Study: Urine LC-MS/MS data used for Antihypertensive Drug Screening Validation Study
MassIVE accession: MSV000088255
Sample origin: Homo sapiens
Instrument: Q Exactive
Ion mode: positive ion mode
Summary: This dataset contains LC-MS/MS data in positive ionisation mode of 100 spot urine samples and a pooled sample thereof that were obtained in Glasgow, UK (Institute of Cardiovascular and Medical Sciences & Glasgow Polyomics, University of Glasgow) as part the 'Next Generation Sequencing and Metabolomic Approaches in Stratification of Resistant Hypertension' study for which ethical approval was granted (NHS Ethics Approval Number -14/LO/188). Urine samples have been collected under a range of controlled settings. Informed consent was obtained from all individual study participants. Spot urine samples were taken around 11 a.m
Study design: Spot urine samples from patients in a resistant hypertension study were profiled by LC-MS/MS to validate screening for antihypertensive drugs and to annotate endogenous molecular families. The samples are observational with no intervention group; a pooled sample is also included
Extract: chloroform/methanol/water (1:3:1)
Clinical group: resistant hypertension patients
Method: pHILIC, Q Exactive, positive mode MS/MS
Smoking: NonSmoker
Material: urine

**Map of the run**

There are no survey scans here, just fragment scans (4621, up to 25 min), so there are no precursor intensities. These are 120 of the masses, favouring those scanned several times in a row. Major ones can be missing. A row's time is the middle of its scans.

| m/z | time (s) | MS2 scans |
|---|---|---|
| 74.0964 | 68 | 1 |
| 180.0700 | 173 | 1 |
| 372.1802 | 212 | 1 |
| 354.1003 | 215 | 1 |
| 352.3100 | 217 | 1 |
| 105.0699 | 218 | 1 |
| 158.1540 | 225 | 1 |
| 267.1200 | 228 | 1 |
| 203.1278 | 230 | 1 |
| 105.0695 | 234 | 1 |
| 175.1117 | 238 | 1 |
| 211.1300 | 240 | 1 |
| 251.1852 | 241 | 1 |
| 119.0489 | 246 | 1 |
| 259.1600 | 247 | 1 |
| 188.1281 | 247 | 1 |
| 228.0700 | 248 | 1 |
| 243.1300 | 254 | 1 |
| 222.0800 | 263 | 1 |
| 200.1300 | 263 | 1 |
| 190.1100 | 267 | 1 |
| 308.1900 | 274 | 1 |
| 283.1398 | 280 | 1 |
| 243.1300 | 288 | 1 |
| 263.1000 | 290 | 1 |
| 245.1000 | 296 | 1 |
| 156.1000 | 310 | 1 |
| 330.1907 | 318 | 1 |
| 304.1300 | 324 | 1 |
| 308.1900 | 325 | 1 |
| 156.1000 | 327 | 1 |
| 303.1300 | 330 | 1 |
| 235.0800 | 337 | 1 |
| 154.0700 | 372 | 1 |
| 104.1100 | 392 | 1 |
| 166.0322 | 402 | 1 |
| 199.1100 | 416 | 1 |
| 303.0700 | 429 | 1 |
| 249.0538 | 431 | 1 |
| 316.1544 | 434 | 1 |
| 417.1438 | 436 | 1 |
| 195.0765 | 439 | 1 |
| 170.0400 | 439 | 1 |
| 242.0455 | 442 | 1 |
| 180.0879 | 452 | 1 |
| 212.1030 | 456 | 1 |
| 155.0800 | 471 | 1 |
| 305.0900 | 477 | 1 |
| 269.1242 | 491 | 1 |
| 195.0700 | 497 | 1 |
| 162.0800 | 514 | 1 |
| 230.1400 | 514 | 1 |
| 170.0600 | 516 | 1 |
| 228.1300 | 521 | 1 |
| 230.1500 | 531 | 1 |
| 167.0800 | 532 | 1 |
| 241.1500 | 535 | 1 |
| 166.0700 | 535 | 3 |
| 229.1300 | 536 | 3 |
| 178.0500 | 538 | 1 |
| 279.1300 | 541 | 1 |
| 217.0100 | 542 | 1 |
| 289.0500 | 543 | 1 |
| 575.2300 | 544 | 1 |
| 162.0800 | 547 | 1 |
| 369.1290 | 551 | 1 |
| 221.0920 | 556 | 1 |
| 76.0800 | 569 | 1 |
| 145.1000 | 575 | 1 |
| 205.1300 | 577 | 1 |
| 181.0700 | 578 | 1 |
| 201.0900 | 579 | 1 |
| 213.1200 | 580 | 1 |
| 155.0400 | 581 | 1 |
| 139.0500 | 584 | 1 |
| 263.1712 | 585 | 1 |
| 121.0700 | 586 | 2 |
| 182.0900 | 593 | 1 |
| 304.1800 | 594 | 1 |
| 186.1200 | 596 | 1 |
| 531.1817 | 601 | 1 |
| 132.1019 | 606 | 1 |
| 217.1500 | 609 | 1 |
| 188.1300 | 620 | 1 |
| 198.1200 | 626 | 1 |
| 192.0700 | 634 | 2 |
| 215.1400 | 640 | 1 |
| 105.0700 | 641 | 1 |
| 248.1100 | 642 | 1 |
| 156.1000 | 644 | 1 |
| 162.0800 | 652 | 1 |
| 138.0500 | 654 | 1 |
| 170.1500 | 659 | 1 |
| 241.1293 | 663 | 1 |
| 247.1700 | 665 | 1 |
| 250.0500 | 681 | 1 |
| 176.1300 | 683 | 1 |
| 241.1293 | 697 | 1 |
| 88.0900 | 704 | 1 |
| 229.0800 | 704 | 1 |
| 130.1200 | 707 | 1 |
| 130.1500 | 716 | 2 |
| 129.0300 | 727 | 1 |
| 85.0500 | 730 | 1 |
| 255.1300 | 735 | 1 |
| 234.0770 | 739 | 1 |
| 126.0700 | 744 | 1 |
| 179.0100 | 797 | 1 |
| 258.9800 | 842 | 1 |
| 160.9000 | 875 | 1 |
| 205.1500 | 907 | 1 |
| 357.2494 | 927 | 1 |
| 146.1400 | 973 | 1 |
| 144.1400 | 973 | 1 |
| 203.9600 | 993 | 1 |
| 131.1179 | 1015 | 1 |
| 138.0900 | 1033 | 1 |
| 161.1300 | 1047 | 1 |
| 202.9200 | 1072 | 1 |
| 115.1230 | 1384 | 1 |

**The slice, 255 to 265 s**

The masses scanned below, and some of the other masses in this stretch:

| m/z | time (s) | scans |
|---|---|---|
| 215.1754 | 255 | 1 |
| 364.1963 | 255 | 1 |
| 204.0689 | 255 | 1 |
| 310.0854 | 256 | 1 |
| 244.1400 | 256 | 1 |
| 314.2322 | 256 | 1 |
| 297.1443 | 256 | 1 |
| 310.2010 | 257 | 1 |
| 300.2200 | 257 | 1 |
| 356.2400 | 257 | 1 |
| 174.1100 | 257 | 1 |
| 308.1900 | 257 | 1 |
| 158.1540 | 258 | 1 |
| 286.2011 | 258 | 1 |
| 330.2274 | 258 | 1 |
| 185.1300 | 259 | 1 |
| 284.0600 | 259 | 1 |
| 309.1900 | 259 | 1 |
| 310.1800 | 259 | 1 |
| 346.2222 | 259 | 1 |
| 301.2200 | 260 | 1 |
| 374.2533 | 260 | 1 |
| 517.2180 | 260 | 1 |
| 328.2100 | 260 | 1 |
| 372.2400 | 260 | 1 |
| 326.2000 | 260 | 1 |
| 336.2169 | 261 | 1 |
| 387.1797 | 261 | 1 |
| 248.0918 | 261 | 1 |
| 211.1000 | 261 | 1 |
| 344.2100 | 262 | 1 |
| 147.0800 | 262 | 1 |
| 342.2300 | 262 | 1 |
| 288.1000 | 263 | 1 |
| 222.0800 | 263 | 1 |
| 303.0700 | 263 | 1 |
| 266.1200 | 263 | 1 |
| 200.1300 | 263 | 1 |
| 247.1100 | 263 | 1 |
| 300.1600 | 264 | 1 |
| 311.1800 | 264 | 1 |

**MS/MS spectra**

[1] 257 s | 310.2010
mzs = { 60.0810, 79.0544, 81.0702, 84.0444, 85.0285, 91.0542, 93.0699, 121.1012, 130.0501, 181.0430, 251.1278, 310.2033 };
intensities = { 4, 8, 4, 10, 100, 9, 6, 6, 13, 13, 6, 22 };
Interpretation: CAR 10:3, C17H27NO4, [M+H]+; acylcarnitine by its class-specific fragments.
Peak formulas, by exact mass:
- 310.2033 = C17H28NO4+ precursor
- 251.1278 = C14H19O4+ (loss of C3H9N)
- 130.0501 = C5H8NO3+
- 121.1012 = C9H13+
- 93.0699 = C7H9+
- 91.0542 = C7H7+
- 85.0285 = C4H5O2+
- 84.0444 = C4H6NO+
- 81.0702 = C6H9+
- 79.0544 = C6H7+
- 60.0810 = C3H10N+

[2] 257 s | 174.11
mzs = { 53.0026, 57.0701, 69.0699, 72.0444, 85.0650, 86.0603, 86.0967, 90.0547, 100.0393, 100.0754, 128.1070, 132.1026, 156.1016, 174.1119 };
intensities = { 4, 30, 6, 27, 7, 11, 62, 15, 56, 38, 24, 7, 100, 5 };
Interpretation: Small ions: 100.0754 C5H10NO+, 100.0393 C4H6NO2+.

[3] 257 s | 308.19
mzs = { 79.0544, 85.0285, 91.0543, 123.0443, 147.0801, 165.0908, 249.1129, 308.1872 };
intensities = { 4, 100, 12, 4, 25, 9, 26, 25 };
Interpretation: Small ions: 91.0543 C7H7+, 85.0285 C4H5O2+.

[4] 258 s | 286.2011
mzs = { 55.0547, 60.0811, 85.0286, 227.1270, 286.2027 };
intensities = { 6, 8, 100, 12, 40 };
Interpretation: [M+H]+ of CAR 8:1, C15H27NO4; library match, given at the level the spectrum supports.
Peak formulas, by exact mass:
- 286.2027 = C15H28NO4+ precursor
- 227.1270 = C12H19O4+ (loss of C3H9N)
- 85.0286 = C4H5O2+
- 60.0811 = C3H10N+
- 55.0547 = C4H7+

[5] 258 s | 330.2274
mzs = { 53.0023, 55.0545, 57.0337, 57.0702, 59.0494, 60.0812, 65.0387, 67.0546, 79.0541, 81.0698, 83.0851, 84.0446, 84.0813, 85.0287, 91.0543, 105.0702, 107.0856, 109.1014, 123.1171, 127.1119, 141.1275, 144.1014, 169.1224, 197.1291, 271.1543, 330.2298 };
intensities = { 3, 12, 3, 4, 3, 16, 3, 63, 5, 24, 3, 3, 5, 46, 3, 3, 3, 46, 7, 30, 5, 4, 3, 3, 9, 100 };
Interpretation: Level 3: CAR 10:1;O | C17H31NO5 | [M+H]+.
Peak formulas, by exact mass:
- 330.2298 = C17H32NO5+ precursor
- 271.1543 = C14H23O5+ (loss of C3H9N)
- 169.1224 = C10H17O2+
- 144.1014 = C7H14NO2+
- 141.1275 = C9H17O+
- 127.1119 = C8H15O+
- 123.1171 = C9H15+
- 109.1014 = C8H13+
- 107.0856 = C8H11+
- 105.0702 = C8H9+
- 91.0543 = C7H7+
- 85.0287 = C4H5O2+
- 84.0813 = C5H10N+
- 84.0446 = C4H6NO+
- 83.0851 = C6H11+
- 81.0698 = C6H9+
- 79.0541 = C6H7+
- 67.0546 = C5H7+
- 65.0387 = C5H5+
- 60.0812 = C3H10N+
- 59.0494 = C3H7O+
- 57.0702 = C4H9+
- 57.0337 = C3H5O+
- 55.0545 = C4H7+
- 53.0023 = C3HO+

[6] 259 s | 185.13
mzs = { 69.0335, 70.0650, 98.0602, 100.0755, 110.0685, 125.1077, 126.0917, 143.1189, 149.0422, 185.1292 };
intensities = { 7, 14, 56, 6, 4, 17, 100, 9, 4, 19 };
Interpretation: Small ions: 126.0917 C7H12NO+, 125.1077 C7H13N2+, 100.0755 C5H10NO+, 98.0602 C5H8NO+, 70.0650 C4H8N+, 69.0335 C4H5O+.

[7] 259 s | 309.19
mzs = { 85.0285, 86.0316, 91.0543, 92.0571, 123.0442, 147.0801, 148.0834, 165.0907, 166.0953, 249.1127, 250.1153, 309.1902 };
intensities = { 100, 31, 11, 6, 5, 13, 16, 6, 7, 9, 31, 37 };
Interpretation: Small ions: 91.0543 C7H7+, 85.0285 C4H5O2+.

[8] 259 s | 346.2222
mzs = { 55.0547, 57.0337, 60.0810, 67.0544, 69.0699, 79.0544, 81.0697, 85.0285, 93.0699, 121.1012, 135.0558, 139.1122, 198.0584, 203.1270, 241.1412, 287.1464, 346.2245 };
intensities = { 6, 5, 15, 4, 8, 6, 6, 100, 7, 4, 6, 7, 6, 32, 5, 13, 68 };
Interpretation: Level 3: CAR 10:1;O2 | C17H31NO6 | [M+H]+.
Peak formulas, by exact mass:
- 346.2245 = C17H32NO6+ precursor
- 203.1270 = C10H19O4+
- 139.1122 = C9H15O+
- 121.1012 = C9H13+
- 93.0699 = C7H9+
- 85.0285 = C4H5O2+
- 81.0697 = C6H9+
- 79.0544 = C6H7+
- 69.0699 = C5H9+
- 67.0544 = C5H7+
- 60.0810 = C3H10N+
- 57.0337 = C3H5O+
- 55.0547 = C4H7+

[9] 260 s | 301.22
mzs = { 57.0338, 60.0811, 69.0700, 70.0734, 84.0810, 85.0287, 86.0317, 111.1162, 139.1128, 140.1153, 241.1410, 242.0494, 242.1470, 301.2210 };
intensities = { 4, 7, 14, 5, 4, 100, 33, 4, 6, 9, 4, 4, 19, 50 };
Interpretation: Ion formula probably C16H30NO4+. The selected precursor is its M+1 isotope peak.

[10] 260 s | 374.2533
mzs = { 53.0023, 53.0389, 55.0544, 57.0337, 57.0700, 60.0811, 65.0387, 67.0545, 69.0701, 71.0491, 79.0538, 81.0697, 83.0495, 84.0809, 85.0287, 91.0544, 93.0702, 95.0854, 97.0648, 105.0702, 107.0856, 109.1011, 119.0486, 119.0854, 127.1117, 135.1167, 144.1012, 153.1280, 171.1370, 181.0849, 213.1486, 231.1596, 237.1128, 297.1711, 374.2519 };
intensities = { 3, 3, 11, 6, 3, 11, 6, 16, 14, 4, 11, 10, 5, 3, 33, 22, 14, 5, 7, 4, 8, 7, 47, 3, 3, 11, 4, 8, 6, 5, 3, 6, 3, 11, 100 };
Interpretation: acylcarnitine; CAR 12:1;O2; C19H35NO6; [M+H]+.
Peak formulas, by exact mass:
- 374.2519 = C19H36NO6+ precursor
- 231.1596 = C12H23O4+
- 213.1486 = C12H21O3+
- 171.1370 = C10H19O2+
- 153.1280 = C10H17O+
- 144.1012 = C7H14NO2+
- 135.1167 = C10H15+
- 127.1117 = C8H15O+
- 119.0854 = C9H11+
- 119.0486 = C8H7O+
- 109.1011 = C8H13+
- 107.0856 = C8H11+
- 105.0702 = C8H9+
- 97.0648 = C6H9O+
- 95.0854 = C7H11+
- 93.0702 = C7H9+
- 91.0544 = C7H7+
- 85.0287 = C4H5O2+
- 84.0809 = C5H10N+
- 83.0495 = C5H7O+
- 81.0697 = C6H9+
- 79.0538 = C6H7+
- 71.0491 = C4H7O+
- 69.0701 = C5H9+
- 67.0545 = C5H7+
- 65.0387 = C5H5+
- 60.0811 = C3H10N+
- 57.0700 = C4H9+
- 57.0337 = C3H5O+
- 55.0544 = C4H7+
- 53.0389 = C4H5+
- 53.0023 = C3HO+

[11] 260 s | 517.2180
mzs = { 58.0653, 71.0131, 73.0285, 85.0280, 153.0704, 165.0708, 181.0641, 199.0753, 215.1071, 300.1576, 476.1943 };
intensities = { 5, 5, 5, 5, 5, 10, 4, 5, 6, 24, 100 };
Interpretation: Small ions: 73.0285 C3H5O2+, 58.0653 C3H8N+.

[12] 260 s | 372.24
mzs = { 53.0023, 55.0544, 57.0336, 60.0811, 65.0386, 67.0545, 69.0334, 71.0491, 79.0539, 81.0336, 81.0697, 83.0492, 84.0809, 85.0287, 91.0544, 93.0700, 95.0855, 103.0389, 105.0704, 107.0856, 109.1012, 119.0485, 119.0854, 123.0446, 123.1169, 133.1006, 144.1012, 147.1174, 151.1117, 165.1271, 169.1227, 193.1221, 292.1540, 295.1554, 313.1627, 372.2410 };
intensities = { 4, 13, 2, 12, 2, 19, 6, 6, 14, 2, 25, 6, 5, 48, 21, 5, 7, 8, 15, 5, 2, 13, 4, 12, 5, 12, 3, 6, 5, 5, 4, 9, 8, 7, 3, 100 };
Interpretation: Small ions: 169.1227 C10H17O2+, 165.1271 C11H17O+, 151.1117 C10H15O+, 147.1174 C11H15+, 123.1169 C9H15+, 123.0446 C7H7O2+, 119.0854 C9H11+, 109.1012 C8H13+, 107.0856 C8H11+, 105.0704 C8H9+, 103.0389 C4H7O3+, 95.0855 C7H11+, 93.0700 C7H9+, 91.0544 C7H7+, 85.0287 C4H5O2+, 84.0809 C5H10N+, 83.0492 C5H7O+, 81.0697 C6H9+, 81.0336 C5H5O+, 79.0539 C6H7+, 71.0491 C4H7O+, 69.0334 C4H5O+, 67.0545 C5H7+, 65.0386 C5H5+, 60.0811 C3H10N+, 55.0544 C4H7+.

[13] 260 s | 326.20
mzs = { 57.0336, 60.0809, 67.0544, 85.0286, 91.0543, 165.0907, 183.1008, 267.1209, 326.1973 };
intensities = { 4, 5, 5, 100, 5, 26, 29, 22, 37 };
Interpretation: Small ions: 91.0543 C7H7+, 85.0286 C4H5O2+, 60.0809 C3H10N+.

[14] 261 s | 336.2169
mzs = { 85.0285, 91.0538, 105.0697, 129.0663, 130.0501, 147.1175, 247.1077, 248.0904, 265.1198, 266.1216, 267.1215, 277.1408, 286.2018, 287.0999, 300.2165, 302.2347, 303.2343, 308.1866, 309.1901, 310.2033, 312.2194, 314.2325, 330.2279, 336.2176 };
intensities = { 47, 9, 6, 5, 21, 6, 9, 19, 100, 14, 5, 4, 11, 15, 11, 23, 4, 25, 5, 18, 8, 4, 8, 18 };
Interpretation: Small ions: 130.0501 C5H8NO3+, 105.0697 C8H9+, 91.0538 C7H7+, 85.0285 C4H5O2+.

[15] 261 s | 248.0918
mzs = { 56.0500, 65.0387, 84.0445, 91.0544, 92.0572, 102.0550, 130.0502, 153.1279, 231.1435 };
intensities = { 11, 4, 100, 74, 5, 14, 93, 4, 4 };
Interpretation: Small ions: 130.0502 C5H8NO3+, 102.0550 C4H8NO2+, 91.0544 C7H7+, 84.0445 C4H6NO+, 56.0500 C3H6N+.

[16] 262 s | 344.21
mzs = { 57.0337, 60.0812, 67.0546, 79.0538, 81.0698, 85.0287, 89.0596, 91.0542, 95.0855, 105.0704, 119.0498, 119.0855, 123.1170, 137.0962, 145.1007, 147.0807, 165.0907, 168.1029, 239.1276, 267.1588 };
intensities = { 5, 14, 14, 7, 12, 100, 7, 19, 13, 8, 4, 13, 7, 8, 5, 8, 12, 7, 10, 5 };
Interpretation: Small ions: 145.1007 C11H13+, 137.0962 C9H13O+, 123.1170 C9H15+, 119.0855 C9H11+, 105.0704 C8H9+, 95.0855 C7H11+, 91.0542 C7H7+, 89.0596 C4H9O2+, 85.0287 C4H5O2+, 81.0698 C6H9+, 79.0538 C6H7+, 67.0546 C5H7+, 60.0812 C3H10N+, 57.0337 C3H5O+.

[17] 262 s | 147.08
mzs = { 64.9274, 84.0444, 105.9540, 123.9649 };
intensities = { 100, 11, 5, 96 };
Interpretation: Likely inorganic or metal-containing ion.

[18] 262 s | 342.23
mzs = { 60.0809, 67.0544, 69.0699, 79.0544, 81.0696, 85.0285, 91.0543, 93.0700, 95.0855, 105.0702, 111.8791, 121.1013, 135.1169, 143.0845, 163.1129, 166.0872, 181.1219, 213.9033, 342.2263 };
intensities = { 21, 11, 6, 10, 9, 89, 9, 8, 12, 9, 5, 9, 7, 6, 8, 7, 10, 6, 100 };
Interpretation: Small ions: 135.1169 C10H15+, 121.1013 C9H13+, 105.0702 C8H9+, 95.0855 C7H11+, 93.0700 C7H9+, 91.0543 C7H7+, 85.0285 C4H5O2+, 81.0696 C6H9+, 79.0544 C6H7+, 69.0699 C5H9+, 67.0544 C5H7+, 60.0809 C3H10N+.

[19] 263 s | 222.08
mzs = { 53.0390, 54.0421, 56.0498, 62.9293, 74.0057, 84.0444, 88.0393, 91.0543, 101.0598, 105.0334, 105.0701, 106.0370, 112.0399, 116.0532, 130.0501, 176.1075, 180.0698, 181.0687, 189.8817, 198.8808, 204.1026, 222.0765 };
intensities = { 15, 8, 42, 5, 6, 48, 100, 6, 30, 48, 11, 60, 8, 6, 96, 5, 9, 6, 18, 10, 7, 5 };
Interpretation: Small ions: 130.0501 C5H8NO3+, 105.0701 C8H9+, 101.0598 C5H9O2+, 91.0543 C7H7+, 88.0393 C3H6NO2+, 84.0444 C4H6NO+, 56.0498 C3H6N+, 53.0390 C4H5+.

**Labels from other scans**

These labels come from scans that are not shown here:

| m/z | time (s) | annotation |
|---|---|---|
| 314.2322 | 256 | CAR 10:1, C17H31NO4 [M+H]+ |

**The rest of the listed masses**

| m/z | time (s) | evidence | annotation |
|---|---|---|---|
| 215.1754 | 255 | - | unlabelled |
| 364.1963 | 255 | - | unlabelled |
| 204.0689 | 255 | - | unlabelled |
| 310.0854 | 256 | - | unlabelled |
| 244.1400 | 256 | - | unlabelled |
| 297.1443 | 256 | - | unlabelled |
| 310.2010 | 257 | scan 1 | CAR 10:3, C17H27NO4 [M+H]+ |
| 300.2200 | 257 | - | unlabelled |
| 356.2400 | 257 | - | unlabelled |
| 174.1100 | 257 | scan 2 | unlabelled |
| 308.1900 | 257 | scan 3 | unlabelled |
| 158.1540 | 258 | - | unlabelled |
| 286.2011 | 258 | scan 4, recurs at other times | putatively CAR 8:1, C15H27NO4 [M+H]+ (perhaps background, or a peak's tail) |
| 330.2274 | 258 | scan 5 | CAR 10:1;O, C17H31NO5 [M+H]+ |
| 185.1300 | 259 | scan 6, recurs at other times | unlabelled (perhaps background, or a peak's tail) |
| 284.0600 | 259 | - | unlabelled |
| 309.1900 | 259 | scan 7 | unlabelled |
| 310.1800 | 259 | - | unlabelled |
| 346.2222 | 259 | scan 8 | CAR 10:1;O2, C17H31NO6 [M+H]+ |
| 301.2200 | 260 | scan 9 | perhaps an isotope peak of C16H30NO4+ |
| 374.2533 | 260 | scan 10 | CAR 12:1;O2, C19H35NO6 [M+H]+ |
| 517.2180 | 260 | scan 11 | unlabelled |
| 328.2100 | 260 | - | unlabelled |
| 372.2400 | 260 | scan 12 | unlabelled |
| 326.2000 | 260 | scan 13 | unlabelled |
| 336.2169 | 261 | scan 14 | unlabelled |
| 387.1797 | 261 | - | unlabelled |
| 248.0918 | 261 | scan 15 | unlabelled |
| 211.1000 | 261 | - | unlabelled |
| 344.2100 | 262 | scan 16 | unlabelled |
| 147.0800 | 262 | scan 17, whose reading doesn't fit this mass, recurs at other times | unlabelled (perhaps background, or a peak's tail) |
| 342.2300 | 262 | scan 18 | unlabelled |
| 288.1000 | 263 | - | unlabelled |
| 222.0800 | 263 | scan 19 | unlabelled |
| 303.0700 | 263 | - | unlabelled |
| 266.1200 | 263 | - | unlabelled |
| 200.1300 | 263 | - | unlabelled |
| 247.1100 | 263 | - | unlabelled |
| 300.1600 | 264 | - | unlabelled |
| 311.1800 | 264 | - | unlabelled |